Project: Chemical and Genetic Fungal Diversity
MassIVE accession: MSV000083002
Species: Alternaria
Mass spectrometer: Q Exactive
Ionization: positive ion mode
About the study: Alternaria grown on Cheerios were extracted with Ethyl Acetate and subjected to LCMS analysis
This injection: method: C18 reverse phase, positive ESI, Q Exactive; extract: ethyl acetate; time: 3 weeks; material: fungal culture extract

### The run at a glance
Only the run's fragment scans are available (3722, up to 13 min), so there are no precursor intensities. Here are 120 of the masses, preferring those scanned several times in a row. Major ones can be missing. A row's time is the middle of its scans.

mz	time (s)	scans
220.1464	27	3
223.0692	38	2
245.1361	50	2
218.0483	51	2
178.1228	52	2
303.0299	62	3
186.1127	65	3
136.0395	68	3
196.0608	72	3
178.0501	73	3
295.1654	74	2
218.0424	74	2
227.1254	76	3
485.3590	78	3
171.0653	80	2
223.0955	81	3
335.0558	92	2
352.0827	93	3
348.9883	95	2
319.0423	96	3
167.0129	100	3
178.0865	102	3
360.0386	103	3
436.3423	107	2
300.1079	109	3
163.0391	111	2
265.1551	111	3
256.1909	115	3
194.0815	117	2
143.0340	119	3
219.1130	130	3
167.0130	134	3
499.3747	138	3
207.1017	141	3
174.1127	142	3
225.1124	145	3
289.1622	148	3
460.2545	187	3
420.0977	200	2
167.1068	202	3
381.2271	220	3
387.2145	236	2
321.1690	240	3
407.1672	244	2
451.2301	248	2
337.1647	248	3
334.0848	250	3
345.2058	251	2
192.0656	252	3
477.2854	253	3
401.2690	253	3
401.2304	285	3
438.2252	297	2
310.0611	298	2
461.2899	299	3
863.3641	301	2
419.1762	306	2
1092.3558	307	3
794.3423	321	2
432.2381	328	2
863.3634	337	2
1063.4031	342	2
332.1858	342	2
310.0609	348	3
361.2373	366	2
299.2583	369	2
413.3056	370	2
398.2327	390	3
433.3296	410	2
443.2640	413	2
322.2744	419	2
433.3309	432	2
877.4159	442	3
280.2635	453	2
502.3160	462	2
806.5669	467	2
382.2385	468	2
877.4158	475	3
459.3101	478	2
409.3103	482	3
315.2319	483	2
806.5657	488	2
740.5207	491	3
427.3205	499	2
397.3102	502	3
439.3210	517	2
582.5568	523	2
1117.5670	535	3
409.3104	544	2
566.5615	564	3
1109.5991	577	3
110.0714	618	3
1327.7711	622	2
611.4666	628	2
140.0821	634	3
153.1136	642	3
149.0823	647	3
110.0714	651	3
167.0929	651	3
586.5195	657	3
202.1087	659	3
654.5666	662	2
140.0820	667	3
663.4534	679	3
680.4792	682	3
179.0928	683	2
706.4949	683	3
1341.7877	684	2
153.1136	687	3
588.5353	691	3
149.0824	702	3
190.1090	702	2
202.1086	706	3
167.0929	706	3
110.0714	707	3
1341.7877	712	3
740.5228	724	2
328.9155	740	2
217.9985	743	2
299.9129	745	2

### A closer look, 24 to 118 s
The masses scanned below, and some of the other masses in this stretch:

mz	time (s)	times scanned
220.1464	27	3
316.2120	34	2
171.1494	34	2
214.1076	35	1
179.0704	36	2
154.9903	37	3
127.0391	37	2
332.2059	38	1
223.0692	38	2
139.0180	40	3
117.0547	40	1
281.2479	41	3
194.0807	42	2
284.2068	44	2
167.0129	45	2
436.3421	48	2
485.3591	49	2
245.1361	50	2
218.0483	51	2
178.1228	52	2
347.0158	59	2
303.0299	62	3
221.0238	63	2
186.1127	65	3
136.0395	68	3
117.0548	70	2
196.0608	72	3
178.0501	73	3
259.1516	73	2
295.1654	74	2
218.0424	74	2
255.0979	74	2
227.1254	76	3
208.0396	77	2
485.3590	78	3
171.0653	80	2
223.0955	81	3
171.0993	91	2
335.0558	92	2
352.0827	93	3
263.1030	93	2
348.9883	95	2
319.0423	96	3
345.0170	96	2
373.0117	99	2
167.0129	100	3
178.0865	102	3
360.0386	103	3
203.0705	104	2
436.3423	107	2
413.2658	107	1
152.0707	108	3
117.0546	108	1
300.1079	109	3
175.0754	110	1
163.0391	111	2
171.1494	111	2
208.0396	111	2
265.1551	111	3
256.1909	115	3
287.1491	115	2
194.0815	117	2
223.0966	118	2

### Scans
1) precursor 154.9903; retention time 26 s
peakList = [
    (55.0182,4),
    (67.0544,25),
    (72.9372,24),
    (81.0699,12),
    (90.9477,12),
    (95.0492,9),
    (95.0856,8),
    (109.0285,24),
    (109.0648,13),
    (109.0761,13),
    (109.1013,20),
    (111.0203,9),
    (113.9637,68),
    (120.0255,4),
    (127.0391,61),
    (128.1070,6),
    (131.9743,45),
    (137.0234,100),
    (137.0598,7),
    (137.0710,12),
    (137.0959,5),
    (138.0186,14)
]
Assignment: Reads as iron adduct ion (FeC4H7N2O+). (p = 0.93)

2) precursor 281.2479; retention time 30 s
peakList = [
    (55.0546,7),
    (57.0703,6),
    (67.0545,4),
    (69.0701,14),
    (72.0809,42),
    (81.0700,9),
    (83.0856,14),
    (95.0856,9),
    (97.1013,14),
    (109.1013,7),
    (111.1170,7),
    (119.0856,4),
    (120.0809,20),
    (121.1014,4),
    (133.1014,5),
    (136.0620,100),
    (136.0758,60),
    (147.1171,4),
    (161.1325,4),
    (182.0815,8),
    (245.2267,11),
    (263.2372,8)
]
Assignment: Neutral losses: 2 H2O to 245.2267. Small ions: 111.1170 C8H15+, 109.1013 C8H13+, 97.1013 C7H13+, 95.0856 C7H11+, 83.0856 C6H11+, 81.0700 C6H9+, 72.0809 C4H10N+, 69.0701 C5H9+, 57.0703 C4H9+, 55.0546 C4H7+. No confident formula. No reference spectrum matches.

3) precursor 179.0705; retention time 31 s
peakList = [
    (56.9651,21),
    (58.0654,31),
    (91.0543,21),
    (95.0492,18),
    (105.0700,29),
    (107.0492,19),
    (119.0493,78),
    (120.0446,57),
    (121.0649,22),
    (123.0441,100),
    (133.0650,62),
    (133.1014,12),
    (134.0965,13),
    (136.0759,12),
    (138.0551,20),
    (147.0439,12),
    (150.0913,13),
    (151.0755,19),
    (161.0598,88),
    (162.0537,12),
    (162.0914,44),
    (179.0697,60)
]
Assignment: Likely formula C10H10O3 ([M+H]+, ion C10H11O3+). (p = 0.86).
Peak formulas, by exact mass:
  179.0697 C10H11O3+ (precursor)
  161.0598 C10H9O2+ (H2O lost)
  151.0755 C9H11O2+ (CO lost)
  147.0439 C9H7O2+ (CH4O lost)
  133.0650 C9H9O+ (CH2O2 lost)
  123.0441 C7H7O2+ (C3H4O lost)
  121.0649 C8H9O+ (C2H2O2 lost)
  119.0493 C8H7O+ (C2H4O2 lost)
  107.0492 C7H7O+ (C3H4O2 lost)
  105.0700 C8H9+ (C2H2O3 lost)
  95.0492 C6H7O+ (C4H4O2 lost)
  91.0543 C7H7+ (C3H4O3 lost)

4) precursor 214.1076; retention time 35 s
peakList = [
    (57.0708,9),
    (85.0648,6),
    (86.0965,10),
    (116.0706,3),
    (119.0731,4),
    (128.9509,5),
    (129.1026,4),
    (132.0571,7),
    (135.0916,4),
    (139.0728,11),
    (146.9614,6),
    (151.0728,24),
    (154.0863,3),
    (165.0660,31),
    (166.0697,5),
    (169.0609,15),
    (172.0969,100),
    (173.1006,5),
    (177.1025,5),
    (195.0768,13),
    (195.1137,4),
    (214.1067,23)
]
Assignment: Likely formula C10H15NO4 ([M+H]+, ion C10H16NO4+). (p = 0.84).
Peak formulas, by exact mass:
  214.1067 C10H16NO4+ (precursor)
  172.0969 C8H14NO3+ (C2H2O lost)
  86.0965 C5H12N+ (C5H4O4 lost)
  85.0648 C5H9O+ (C5H7NO3 lost)
  57.0708 C4H9+ (C6H7NO4 lost)

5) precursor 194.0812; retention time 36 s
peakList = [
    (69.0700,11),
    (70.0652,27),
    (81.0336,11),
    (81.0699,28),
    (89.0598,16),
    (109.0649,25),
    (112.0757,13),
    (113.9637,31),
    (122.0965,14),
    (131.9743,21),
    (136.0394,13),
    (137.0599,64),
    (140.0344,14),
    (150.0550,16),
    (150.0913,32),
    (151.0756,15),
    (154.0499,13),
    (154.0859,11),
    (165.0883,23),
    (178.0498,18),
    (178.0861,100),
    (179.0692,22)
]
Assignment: The ion is C10H12NO3+. This scan alone may not settle the call. (p = 0.95).
Peak formulas, by exact mass:
  178.0498 C9H8NO3+ (CH4 lost)
  154.0499 C7H8NO3+ (C3H4 lost)
  151.0756 C9H11O2+ (HNCO lost)
  150.0913 C9H12NO+ (CO2 lost)
  150.0550 C8H8NO2+ (C2H4O lost)
  140.0344 C6H6NO3+ (C4H6 lost)
  137.0599 C8H9O2+ (C2H3NO lost)
  136.0394 C7H6NO2+ (C3H6O lost)
  122.0965 C8H12N+ (C2O3 lost)
  112.0757 C6H10NO+ (C4H2O2 lost)
  109.0649 C7H9O+ (C3H3NO2 lost)
  89.0598 C4H9O2+ (C6H3NO lost)
  81.0699 C6H9+ (C4H3NO3 lost)
  81.0336 C5H5O+ (C5H7NO2 lost)
  70.0652 C4H8N+ (C6H4O3 lost)
  69.0700 C5H9+ (C5H3NO3 lost)

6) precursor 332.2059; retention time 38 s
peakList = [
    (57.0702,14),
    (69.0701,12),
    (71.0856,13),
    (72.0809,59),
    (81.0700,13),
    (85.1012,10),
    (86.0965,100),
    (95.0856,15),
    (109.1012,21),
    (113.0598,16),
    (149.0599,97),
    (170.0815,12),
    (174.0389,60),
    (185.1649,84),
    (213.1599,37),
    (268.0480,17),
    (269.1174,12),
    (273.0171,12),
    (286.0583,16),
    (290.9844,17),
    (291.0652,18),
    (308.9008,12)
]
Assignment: Tentative composition C16H30NO6+. This scan alone may not settle the call. (p = 0.71).
Peak formulas, by exact mass:
  174.0389 C6H8NO5+ (C10H22O lost)
  170.0815 C8H12NO3+ (C8H18O3 lost)
  149.0599 C9H9O2+
  113.0598 C6H9O2+
  109.1012 C8H13+
  95.0856 C7H11+
  86.0965 C5H12N+
  85.1012 C6H13+
  81.0700 C6H9+
  72.0809 C4H10N+
  71.0856 C5H11+
  69.0701 C5H9+
  57.0702 C4H9+

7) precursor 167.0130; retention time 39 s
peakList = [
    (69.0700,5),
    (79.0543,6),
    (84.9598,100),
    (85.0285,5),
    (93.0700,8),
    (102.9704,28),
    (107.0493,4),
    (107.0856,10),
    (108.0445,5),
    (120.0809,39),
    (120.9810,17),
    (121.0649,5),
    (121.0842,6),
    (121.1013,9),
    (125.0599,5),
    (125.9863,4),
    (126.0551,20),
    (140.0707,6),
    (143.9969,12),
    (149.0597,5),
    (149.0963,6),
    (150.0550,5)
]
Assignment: Reads as calcium adduct ion (CaC5H7N2O2+). This scan alone may not settle the call. (p = 0.87)

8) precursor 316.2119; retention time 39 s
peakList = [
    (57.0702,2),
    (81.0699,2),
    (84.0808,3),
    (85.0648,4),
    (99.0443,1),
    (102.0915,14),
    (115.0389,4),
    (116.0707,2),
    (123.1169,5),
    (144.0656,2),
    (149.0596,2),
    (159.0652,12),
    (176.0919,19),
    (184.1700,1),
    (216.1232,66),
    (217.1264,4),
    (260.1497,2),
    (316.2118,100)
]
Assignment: Tentatively COC(=O)CCC(=O)OCCN1C(C)(C)CC(O)CC1(C)C (C16H29NO5, [M+H]+). (p = 0.65).
Peak formulas, by exact mass:
  316.2118 C16H30NO5+ (precursor)
  216.1232 C10H18NO4+ (C6H12O lost)
  176.0919 C7H14NO4+ (C9H16O lost)
  159.0652 C7H11O4+ (C9H19NO lost)
  123.1169 C9H15+ (C7H15NO5 lost)
  115.0389 C5H7O3+
  102.0915 C5H12NO+
  85.0648 C5H9O+
Possible structures for C16H29NO5 [M+H]+ (probability):
  COC(=O)CCC(=O)OCCN1C(C)(C)CC(O)CC1(C)C 65%
  C=C(CC(=O)OC)OOCCN1C(C)(C)CC(O)CC1(C)C 6%
  COC(=O)CCC(=O)OCCN1C(C)(C)CCC(O)C1(C)C 3%
  none of these 26%

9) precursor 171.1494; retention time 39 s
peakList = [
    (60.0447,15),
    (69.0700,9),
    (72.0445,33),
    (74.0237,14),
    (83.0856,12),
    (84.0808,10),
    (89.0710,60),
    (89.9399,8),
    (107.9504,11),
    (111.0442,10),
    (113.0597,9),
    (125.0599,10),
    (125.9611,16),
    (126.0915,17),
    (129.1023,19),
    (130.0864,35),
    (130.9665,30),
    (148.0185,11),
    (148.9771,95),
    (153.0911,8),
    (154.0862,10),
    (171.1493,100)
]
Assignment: Tentative composition C9H19N2O+.

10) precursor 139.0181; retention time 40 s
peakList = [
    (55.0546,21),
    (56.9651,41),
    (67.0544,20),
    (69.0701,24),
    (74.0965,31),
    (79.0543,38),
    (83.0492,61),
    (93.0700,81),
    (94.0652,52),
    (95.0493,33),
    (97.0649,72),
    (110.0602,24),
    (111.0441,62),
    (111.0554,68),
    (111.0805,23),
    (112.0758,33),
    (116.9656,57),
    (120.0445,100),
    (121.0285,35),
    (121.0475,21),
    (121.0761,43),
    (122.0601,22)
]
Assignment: No confident formula. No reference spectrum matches.

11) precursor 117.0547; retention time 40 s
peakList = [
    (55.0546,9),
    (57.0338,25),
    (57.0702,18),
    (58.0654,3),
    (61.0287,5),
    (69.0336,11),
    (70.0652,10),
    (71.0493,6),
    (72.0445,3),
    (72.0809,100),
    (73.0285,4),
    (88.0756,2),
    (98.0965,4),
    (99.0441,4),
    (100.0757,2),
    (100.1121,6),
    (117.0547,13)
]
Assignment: Likely formula C5H8O3 ([M+H]+, ion C5H9O3+).

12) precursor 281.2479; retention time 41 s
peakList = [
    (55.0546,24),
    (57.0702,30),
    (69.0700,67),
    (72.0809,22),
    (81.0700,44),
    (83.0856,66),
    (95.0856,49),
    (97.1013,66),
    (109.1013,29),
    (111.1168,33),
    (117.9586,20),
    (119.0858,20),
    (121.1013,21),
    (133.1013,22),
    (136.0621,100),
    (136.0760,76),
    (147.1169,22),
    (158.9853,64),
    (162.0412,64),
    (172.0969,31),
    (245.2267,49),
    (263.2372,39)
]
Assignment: The ion is C18H33O2+. (p = 1.00).
Peak formulas, by exact mass:
  263.2372 C18H31O+ (H2O lost)
  245.2267 C18H29+ (2 H2O lost)
  147.1169 C11H15+
  133.1013 C10H13+
  119.0858 C9H11+
  111.1168 C8H15+ (C10H18O2 lost)
  109.1013 C8H13+ (C10H20O2 lost)
  97.1013 C7H13+ (C11H20O2 lost)
  95.0856 C7H11+ (C11H22O2 lost)
  83.0856 C6H11+ (C12H22O2 lost)
  81.0700 C6H9+
  69.0700 C5H9+
  57.0702 C4H9+
  55.0546 C4H7+

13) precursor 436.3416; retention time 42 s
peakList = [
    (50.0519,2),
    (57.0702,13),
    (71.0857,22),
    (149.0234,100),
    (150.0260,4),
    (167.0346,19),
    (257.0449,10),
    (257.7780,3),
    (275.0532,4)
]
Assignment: Likely formula C26H42O4 ([M+NH4]+, ion C26H46NO4+). (p = 0.92).
Peak formulas, by exact mass:
  167.0346 C8H7O4+
  149.0234 C8H5O3+
  71.0857 C5H11+
  57.0702 C4H9+
Possible structures for C26H42O4 [M+NH4]+ (probability):
  Dinonyl phthalate, CCCCCCCCCOC(=O)c1ccccc1C(=O)OCCCCCCCCC 11%
  Octyl decyl phthalate, CCCCCCCCCCOC(=O)c1ccccc1C(=O)OCCCCCCCC 5%
  1-O-heptyl 2-O-undecyl benzene-1,2-dicarboxylate, CCCCCCCCCCCOC(=O)c1ccccc1C(=O)OCCCCCCC 4%
  bis(2-ethylheptyl) benzene-1,2-dicarboxylate, CCCCCC(CC)COC(=O)c1ccccc1C(=O)OCC(CC)CCCCC 3%
  none of these 77%

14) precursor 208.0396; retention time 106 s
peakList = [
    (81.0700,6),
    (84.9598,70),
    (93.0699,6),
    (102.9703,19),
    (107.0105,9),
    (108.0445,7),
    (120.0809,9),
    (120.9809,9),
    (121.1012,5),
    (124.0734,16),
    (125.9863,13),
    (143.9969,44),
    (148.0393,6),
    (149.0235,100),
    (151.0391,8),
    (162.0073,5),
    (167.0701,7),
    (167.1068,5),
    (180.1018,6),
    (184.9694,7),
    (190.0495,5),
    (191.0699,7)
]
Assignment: No confident formula. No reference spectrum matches.

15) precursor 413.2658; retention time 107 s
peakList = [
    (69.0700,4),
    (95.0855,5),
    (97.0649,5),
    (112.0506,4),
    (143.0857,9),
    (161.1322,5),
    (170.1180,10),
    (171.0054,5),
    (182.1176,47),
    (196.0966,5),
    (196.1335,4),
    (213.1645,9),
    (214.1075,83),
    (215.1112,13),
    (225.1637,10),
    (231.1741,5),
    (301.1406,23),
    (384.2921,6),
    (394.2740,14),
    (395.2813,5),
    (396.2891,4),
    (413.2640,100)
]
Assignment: Small ions: 170.1180 C9H16NO2+, 161.1322 C12H17+, 143.0857 C11H11+, 112.0506 C4H6N3O+, 97.0649 C6H9O+, 95.0855 C7H11+. No confident formula. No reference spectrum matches.

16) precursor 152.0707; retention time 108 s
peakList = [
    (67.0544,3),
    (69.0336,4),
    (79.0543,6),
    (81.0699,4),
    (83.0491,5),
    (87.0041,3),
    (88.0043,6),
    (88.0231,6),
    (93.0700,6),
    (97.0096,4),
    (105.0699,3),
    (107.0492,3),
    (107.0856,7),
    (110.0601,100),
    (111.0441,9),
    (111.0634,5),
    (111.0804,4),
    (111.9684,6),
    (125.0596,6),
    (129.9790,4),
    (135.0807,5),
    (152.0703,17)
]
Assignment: Tentatively Acetaminophen, CC(=O)Nc1ccc(O)cc1 (C8H9NO2, [M+H]+). (p = 0.50).
Peak formulas, by exact mass:
  152.0703 C8H10NO2+ (precursor)
  125.0596 C7H9O2+ (HCN lost)
  111.0441 C6H7O2+ (C2H3N lost)
  110.0601 C6H8NO+ (C2H2O lost)
  93.0700 C7H9+ (CHNO2 lost)
  83.0491 C5H7O+ (C3H3NO lost)
  79.0543 C6H7+ (C2H3NO2 lost)
Possible structures for C8H9NO2 [M+H]+ (probability):
  Acetaminophen, CC(=O)Nc1ccc(O)cc1 50%
  3-Acetamidophenol, CC(=O)Nc1cccc(O)c1 13%
  N-(6-oxocyclohexa-1,4-dien-1-yl)acetamide, CC(=O)NC1=CCC=CC1=O 3%
  none of these 34%

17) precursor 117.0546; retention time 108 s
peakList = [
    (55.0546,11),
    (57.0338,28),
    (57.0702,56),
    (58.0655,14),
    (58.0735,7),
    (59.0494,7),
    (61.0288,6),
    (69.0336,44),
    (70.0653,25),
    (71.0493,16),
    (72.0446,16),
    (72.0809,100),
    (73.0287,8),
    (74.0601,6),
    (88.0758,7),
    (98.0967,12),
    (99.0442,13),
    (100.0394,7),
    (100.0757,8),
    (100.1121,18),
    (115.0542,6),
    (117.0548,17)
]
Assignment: Neutral losses: H2O to 99.0442, CH2O2 to 71.0493, C2H4O2 to 57.0338. Small ions: 99.0442 C5H7O2+, 73.0287 C3H5O2+, 72.0446 C3H6NO+, 71.0493 C4H7O+, 69.0336 C4H5O+, 61.0288 C2H5O2+, 59.0494 C3H7O+, 57.0702 C4H9+, 57.0338 C3H5O+, 55.0546 C4H7+. No confident formula. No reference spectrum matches.

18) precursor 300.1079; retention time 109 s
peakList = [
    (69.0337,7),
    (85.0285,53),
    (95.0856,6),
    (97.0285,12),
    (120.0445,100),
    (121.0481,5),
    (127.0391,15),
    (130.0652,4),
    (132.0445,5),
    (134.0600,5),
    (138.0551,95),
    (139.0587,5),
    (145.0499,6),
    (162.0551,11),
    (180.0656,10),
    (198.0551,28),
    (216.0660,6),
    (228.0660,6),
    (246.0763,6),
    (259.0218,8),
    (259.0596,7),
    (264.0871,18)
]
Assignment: Tentatively O=C(O)c1ccccc1NC1OC(CO)C(O)C(O)C1O or a related isomer (C13H17NO7, [M+H]+). (p = 0.52).
Peak formulas, by exact mass:
  264.0871 C13H14NO5+ (2 H2O lost)
  246.0763 C13H12NO4+ (3 H2O lost)
  228.0660 C13H10NO3+
  216.0660 C12H10NO3+
  198.0551 C12H8NO2+
  180.0656 C9H10NO3+ (C4H8O4 lost)
  162.0551 C9H8NO2+ (C4H10O5 lost)
  145.0499 C6H9O4+ (C7H9NO3 lost)
  138.0551 C7H8NO2+ (C6H10O5 lost)
  134.0600 C8H8NO+ (C5H10O6 lost)
  132.0445 C8H6NO+ (C5H12O6 lost)
  130.0652 C9H8N+ (C4H10O7 lost)
  127.0391 C6H7O3+ (C7H11NO4 lost)
  120.0445 C7H6NO+ (C6H12O6 lost)
  97.0285 C5H5O2+
  95.0856 C7H11+
  85.0285 C4H5O2+
  69.0337 C4H5O+
Possible structures for C13H17NO7 [M+H]+ (probability):
  O=C(O)c1ccccc1NC1OC(CO)C(O)C(O)C1O 35%
  anthraniloyl-O-glucose, Nc1ccccc1C(=O)OC1OC(CO)C(O)C(O)C1O 6%
  2-[(3,4,5,6-tetrahydroxy-2-oxohexyl)amino]benzoic acid, O=C(O)c1ccccc1NCC(=O)C(O)C(O)C(O)CO 4%
  none of these 55%

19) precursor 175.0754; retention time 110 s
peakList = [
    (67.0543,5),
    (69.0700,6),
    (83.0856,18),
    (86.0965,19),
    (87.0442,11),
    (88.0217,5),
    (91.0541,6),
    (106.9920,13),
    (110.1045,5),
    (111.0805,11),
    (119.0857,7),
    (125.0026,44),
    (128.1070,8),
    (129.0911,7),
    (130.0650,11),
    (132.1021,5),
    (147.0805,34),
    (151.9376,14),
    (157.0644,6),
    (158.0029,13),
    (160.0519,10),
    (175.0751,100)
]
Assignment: Neutral losses: H2O to 157.0644, CO to 147.0805. Small ions: 130.0650 C9H8N+, 128.1070 C7H14NO+, 119.0857 C9H11+, 111.0805 C7H11O+, 91.0541 C7H7+, 86.0965 C5H12N+, 69.0700 C5H9+, 67.0543 C5H7+. No confident formula. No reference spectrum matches.

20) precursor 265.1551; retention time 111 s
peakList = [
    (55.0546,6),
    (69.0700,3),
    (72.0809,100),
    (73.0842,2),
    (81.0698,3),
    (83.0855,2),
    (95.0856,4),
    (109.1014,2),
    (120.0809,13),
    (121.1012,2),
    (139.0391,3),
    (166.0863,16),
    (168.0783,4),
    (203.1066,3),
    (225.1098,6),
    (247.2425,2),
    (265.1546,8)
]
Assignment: Tentatively Valylphenylalanine, CC(C)C(N)C(=O)NC(Cc1ccccc1)C(=O)O or a related isomer (C14H20N2O3, [M+H]+). (p = 0.56).
Peak formulas, by exact mass:
  265.1546 C14H21N2O3+ (precursor)
  166.0863 C9H12NO2+ (C5H9NO lost)
  120.0809 C8H10N+ (C6H11NO3 lost)
  95.0856 C7H11+ (C7H10N2O3 lost)
  72.0809 C4H10N+ (C10H11NO3 lost)
  55.0546 C4H7+

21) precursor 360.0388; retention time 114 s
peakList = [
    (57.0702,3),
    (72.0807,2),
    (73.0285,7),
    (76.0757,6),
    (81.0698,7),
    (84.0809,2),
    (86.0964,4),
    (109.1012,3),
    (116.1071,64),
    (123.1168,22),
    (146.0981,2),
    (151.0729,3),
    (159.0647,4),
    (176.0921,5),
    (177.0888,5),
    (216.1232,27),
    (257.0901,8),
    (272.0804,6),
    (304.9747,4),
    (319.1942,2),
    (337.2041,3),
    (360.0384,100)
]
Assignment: Small ions: 123.1168 C9H15+, 116.1071 C6H14NO+, 86.0964 C5H12N+, 81.0698 C6H9+, 76.0757 C3H10NO+, 73.0285 C3H5O2+. No confident formula. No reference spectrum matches.

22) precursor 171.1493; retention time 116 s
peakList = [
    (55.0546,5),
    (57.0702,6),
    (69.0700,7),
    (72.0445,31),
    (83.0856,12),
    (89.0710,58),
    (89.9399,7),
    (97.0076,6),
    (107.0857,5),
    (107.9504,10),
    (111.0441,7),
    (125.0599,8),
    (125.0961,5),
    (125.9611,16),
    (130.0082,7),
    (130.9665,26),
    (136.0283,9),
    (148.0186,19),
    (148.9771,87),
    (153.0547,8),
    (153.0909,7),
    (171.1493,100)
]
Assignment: Tentative composition C9H19N2O+.

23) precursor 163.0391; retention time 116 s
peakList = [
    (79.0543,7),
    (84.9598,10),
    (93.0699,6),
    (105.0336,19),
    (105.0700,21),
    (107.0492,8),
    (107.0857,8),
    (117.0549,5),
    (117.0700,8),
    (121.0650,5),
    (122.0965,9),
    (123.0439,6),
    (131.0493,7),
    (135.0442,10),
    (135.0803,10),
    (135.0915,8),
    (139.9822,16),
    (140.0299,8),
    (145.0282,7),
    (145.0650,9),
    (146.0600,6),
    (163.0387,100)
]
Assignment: Neutral losses: H2O to 145.0282, CO to 135.0442. Small ions: 123.0439 C7H7O2+, 107.0492 C7H7O+. No confident formula. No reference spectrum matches.

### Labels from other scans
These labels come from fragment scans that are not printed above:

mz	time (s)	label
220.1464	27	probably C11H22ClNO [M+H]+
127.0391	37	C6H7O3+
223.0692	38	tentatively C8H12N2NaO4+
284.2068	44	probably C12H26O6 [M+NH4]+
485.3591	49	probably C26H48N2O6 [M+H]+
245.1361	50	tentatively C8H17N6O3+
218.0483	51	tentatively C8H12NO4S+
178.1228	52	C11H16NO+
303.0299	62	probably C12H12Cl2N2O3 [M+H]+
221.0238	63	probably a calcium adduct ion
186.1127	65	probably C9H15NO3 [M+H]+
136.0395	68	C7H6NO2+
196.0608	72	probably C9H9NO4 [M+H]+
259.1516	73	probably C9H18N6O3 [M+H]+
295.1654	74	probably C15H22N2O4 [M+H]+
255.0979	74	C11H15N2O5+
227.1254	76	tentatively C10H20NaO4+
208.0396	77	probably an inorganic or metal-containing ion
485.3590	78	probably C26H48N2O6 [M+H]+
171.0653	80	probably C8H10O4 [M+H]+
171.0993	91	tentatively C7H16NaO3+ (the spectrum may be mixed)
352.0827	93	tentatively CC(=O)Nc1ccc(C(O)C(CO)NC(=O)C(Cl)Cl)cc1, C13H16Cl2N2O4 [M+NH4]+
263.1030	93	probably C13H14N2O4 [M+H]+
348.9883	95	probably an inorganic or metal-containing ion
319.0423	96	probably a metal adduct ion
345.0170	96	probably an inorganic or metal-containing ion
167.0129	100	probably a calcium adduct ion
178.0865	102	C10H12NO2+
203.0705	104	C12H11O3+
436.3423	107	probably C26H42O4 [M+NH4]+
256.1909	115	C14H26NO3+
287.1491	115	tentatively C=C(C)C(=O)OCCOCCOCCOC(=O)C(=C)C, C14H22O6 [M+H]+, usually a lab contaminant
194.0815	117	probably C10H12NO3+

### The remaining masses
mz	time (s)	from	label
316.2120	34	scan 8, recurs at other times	tentatively COC(=O)CCC(=O)OCCN1C(C)(C)CC(O)CC1(C)C, C16H29NO5 [M+H]+, usually a lab contaminant (perhaps background, or a peak's tail)
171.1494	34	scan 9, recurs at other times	tentatively C9H19N2O+ (perhaps background, or a peak's tail)
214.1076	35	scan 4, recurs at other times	probably C10H15NO4 [M+H]+ (perhaps background, or a peak's tail)
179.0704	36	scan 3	probably C10H10O3 [M+H]+
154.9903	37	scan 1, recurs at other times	probably an iron adduct ion (perhaps background, or a peak's tail)
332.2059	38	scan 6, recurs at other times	tentatively C16H30NO6+ (perhaps background, or a peak's tail)
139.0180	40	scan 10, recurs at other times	unlabelled (perhaps background, or a peak's tail)
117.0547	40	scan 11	probably C5H8O3 [M+H]+
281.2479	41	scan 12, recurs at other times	C18H33O2+ (perhaps background, or a peak's tail)
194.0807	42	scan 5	probably C10H12NO3+
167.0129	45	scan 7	probably a calcium adduct ion
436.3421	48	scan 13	probably C26H42O4 [M+NH4]+
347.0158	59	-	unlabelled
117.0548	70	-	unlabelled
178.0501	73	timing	probably [M+H-H2O]+ of the molecule that gives 196.0608 (C9H9NO4)
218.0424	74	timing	probably [M+Na]+ of the molecule that gives 196.0608 (C9H9NO4)
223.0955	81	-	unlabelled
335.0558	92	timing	probably [M+H]+ of the molecule that gives 352.0827 (tentatively CC(=O)Nc1ccc(C(O)C(CO)NC(=O)C(Cl)Cl)cc1)
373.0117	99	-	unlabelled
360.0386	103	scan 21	unlabelled
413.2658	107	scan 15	unlabelled
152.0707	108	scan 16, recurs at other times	tentatively Acetaminophen, C8H9NO2 [M+H]+ (perhaps background, or a peak's tail)
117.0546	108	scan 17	unlabelled
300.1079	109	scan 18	tentatively O=C(O)c1ccccc1NC1OC(CO)C(O)C(O)C1O or an isomer, C13H17NO7 [M+H]+
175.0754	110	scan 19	unlabelled
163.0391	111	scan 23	unlabelled
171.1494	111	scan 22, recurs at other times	tentatively C9H19N2O+ (perhaps background, or a peak's tail)
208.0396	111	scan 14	unlabelled
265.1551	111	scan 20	tentatively Valylphenylalanine or an isomer, C14H20N2O3 [M+H]+
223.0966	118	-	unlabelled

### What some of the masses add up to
- At 72 s, 3 masses probably come from one molecule, C9H9NO4: 196.0608 [M+H]+, 218.0424 [M+Na]+ and 178.0501 [M+H-H2O]+.
- At 93 s, 2 masses probably come from one molecule, tentatively CC(=O)Nc1ccc(C(O)C(CO)NC(=O)C(Cl)Cl)cc1 (C13H16Cl2N2O4): 352.0827 [M+NH4]+ and 335.0558 [M+H]+.